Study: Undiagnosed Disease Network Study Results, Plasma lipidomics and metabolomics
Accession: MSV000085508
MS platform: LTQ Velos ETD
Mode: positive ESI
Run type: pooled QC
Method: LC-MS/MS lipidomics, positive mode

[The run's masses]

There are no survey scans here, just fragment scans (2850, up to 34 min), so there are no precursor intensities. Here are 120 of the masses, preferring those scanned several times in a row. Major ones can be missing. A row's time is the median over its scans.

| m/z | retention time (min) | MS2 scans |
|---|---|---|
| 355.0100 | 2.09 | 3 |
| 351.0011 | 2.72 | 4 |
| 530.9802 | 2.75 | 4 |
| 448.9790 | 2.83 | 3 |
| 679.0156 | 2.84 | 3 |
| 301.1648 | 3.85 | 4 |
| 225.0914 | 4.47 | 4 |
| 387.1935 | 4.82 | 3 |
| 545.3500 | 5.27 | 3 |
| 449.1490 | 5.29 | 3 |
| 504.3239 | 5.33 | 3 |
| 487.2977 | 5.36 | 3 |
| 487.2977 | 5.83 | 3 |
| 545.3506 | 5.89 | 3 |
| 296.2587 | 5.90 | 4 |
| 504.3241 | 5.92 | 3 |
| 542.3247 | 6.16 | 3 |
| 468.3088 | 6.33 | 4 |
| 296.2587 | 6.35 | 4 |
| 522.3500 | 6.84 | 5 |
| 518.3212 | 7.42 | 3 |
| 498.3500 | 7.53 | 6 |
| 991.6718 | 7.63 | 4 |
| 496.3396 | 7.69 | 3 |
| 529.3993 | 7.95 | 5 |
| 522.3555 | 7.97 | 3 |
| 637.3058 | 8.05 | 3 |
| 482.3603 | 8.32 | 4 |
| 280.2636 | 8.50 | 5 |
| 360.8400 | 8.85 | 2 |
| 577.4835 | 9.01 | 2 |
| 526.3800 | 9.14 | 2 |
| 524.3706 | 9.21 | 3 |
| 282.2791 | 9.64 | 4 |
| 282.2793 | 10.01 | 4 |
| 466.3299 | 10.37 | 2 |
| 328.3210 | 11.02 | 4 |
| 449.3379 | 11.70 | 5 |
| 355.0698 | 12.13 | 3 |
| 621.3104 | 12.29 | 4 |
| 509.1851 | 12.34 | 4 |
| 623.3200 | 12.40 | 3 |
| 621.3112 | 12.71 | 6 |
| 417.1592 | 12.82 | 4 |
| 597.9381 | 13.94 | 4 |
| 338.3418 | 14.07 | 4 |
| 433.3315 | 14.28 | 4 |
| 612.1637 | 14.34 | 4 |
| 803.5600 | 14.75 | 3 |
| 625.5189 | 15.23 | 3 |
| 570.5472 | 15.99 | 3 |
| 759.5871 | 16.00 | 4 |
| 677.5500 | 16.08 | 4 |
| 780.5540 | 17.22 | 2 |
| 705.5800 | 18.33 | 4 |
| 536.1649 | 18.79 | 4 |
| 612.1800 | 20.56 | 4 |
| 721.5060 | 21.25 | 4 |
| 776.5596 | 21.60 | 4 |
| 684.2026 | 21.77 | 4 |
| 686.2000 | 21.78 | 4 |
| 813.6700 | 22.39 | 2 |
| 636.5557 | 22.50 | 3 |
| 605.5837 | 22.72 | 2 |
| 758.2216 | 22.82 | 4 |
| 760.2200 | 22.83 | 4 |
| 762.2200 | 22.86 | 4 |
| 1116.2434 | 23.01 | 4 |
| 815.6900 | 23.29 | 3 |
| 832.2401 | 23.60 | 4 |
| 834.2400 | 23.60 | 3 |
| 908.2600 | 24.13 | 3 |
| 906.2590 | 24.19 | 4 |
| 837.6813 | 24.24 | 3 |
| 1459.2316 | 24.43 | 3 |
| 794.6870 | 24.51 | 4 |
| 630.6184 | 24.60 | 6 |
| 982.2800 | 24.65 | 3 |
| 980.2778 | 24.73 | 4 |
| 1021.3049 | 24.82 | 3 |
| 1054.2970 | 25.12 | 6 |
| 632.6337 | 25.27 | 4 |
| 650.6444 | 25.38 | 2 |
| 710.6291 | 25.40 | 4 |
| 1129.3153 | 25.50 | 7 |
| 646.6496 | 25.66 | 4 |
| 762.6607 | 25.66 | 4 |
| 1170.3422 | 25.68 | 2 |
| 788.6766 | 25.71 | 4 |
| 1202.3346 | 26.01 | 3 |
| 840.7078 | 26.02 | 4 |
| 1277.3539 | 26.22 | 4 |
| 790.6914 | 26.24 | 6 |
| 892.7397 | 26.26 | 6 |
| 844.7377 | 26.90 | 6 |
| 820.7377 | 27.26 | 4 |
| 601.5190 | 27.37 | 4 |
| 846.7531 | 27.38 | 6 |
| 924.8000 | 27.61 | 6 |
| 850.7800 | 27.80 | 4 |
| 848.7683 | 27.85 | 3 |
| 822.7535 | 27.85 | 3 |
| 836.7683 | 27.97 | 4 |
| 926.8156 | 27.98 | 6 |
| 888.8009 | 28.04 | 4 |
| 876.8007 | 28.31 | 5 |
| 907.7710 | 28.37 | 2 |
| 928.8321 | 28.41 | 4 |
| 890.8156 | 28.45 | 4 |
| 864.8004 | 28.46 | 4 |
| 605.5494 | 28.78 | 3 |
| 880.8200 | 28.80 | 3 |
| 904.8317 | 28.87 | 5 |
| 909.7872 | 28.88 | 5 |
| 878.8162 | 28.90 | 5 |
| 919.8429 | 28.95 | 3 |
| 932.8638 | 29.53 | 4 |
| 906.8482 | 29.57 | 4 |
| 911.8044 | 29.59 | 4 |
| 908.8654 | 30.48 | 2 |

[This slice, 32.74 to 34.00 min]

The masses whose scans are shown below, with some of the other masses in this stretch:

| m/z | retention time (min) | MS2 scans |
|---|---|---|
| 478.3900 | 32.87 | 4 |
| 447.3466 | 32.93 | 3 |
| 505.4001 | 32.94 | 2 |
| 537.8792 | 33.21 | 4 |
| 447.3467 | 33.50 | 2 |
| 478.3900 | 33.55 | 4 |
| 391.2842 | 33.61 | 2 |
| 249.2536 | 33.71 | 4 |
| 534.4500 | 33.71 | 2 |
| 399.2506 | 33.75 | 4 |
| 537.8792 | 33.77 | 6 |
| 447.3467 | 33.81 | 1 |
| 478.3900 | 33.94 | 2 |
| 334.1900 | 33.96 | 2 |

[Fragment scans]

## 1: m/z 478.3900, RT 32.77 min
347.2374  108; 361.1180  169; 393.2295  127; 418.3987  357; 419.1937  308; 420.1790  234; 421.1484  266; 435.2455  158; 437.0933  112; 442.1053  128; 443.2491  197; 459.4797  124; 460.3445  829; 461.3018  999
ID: Tentative composition C29H52NO4+. A better scan would help confirm this.

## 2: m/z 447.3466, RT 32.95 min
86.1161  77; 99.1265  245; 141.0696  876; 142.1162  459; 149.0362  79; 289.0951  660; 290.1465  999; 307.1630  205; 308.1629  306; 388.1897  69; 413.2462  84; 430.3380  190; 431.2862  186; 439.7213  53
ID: Tentative composition C28H47O4+. Much of the strong signal is not assigned to this ion.

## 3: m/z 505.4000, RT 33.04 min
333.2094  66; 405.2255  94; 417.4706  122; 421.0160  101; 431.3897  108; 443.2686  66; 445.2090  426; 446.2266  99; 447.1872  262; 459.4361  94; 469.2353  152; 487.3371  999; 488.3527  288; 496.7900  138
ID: Tentative composition C30H53N2O4+. A better scan would help confirm this.

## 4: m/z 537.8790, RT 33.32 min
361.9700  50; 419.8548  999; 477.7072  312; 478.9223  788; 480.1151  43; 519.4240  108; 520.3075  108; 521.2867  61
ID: Likely inorganic or metal-containing ion.

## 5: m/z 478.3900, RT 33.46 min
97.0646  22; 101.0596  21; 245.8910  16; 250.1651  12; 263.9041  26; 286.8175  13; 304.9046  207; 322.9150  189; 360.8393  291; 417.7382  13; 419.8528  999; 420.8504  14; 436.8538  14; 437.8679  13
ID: Tentative composition C29H52NO4+. A better scan would help confirm this. Much of the strong signal is not assigned to this ion.

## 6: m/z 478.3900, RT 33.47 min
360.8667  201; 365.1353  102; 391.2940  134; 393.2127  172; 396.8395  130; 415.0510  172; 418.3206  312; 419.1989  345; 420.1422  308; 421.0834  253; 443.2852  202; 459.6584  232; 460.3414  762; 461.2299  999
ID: Tentative composition C29H52NO4+. A better scan would help confirm this.

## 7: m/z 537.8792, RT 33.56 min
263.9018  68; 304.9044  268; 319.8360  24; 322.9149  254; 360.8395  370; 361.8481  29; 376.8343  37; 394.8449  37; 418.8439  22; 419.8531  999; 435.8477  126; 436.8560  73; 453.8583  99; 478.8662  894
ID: Likely inorganic or metal-containing ion.

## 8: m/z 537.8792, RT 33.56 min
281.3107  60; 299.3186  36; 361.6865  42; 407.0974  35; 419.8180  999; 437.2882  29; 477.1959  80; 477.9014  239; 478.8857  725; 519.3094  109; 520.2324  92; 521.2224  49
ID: Likely inorganic or metal-containing ion. A better scan would help confirm this.

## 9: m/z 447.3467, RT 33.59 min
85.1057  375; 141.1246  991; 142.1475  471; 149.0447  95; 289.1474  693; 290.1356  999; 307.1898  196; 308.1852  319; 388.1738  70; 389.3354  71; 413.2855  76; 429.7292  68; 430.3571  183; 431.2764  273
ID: Tentative composition C28H47O4+. Much of the strong signal is not assigned to this ion.

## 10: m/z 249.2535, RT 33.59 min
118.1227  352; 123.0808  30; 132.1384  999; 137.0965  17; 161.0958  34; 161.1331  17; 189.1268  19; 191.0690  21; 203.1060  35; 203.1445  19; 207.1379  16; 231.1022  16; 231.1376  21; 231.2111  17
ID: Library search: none. No confident formula. By mass alone: 132.1384 C7H18NO+, 118.1227 C6H16NO+.

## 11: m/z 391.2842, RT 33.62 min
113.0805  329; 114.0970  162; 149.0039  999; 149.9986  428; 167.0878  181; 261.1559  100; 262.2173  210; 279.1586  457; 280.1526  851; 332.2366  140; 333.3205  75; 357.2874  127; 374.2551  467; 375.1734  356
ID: Tentative composition C24H39O4+. A better scan would help confirm this. Much of the strong signal is not assigned to this ion.

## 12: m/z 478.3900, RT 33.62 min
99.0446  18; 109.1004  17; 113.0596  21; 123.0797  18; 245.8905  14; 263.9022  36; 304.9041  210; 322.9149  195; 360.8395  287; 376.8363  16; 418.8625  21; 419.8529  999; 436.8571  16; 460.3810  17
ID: Tentative composition C29H52NO4+. A better scan would help confirm this. Much of the strong signal is not assigned to this ion.

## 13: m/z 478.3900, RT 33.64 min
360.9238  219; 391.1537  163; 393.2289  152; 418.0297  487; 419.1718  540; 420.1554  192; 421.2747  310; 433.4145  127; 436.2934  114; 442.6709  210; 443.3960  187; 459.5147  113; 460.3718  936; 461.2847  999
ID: Tentative composition C29H52NO4+. A better scan would help confirm this.

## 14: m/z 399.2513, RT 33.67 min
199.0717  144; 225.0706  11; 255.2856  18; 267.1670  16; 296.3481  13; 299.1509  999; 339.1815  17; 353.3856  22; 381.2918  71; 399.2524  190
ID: The ion is C18H40O7P+. A better scan would help confirm this. Much of the strong signal is not assigned to this ion.

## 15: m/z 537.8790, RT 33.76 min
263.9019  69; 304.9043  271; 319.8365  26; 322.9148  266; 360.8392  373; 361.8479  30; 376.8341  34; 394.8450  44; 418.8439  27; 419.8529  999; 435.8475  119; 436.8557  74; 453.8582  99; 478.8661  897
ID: Likely inorganic or metal-containing ion.

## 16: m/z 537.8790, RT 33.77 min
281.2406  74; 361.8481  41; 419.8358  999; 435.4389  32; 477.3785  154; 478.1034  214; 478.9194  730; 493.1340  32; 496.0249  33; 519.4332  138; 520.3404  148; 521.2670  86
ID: Likely inorganic or metal-containing ion. A better scan would help confirm this.

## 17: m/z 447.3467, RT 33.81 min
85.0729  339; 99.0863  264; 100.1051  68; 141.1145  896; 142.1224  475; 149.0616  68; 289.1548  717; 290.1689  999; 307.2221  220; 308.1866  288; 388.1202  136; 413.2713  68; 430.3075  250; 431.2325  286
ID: Tentative composition C28H47O4+. A better scan would help confirm this. Much of the strong signal is not assigned to this ion.

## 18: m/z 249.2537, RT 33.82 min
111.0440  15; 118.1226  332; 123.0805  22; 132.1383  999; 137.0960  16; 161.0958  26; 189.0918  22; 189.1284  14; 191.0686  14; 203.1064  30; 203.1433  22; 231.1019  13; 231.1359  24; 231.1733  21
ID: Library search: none. No confident formula. By mass alone: 132.1383 C7H18NO+, 118.1226 C6H16NO+.

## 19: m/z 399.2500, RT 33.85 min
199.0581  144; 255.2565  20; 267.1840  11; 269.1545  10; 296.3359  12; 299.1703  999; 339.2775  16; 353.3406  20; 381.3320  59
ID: Tentative composition C18H40O7P+. A better scan would help confirm this. Much of the strong signal is not assigned to this ion.

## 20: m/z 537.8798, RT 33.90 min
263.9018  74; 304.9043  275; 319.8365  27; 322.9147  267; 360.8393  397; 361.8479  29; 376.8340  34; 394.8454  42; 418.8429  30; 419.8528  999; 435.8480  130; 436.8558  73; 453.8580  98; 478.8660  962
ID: Likely inorganic or metal-containing ion.

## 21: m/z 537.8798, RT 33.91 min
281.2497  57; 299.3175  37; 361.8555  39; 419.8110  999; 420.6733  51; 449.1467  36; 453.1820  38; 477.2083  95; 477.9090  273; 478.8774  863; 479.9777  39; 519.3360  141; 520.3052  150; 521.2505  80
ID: Likely inorganic or metal-containing ion. A better scan would help confirm this.

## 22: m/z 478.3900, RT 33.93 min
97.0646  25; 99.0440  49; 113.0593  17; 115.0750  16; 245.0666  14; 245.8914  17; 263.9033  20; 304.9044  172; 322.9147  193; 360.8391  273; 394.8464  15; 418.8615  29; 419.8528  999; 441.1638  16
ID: Tentative composition C29H52NO4+. A better scan would help confirm this. Much of the strong signal is not assigned to this ion.

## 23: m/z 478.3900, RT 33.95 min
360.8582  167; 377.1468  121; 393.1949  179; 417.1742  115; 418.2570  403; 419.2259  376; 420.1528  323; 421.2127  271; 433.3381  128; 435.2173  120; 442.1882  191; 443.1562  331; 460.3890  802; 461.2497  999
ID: Tentative composition C29H52NO4+. A better scan would help confirm this.

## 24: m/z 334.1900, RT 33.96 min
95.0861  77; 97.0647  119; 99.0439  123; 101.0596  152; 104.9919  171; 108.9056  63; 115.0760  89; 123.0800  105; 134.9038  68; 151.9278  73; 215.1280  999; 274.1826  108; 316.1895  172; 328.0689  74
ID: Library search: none. No confident formula. By mass alone: 115.0760 C6H11O2+, 101.0596 C5H9O2+, 99.0439 C5H7O2+, 97.0647 C6H9O+, 95.0861 C7H11+.

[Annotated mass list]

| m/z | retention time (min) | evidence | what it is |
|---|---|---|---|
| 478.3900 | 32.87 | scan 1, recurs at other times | tentatively C29H52NO4+ (perhaps background, or a peak's tail) |
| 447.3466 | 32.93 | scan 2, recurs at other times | tentatively C28H47O4+ (the spectrum may be mixed) (perhaps background, or a peak's tail) |
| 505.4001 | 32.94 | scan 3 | tentatively C30H53N2O4+ |
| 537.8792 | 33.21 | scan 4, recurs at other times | probably an inorganic or metal-containing ion (perhaps background, or a peak's tail) |
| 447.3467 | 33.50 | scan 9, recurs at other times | tentatively C28H47O4+ (the spectrum may be mixed) (perhaps background, or a peak's tail) |
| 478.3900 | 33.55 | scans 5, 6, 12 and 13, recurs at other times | tentatively C29H52NO4+ (the spectrum may be mixed) (perhaps background, or a peak's tail) |
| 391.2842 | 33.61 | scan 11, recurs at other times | tentatively C24H39O4+ (the spectrum may be mixed) (perhaps background, or a peak's tail) |
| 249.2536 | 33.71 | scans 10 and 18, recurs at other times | no label (perhaps background, or a peak's tail) |
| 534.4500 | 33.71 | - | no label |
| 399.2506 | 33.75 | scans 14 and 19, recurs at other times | probably C18H40O7P+ (the spectrum may be mixed) (perhaps background, or a peak's tail) |
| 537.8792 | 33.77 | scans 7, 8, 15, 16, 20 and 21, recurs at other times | probably an inorganic or metal-containing ion (perhaps background, or a peak's tail) |
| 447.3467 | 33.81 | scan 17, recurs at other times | tentatively C28H47O4+ (the spectrum may be mixed) (perhaps background, or a peak's tail) |
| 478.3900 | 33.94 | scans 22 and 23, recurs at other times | tentatively C29H52NO4+ (the spectrum may be mixed) (perhaps background, or a peak's tail) |
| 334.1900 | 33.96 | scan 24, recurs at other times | no label (perhaps background, or a peak's tail) |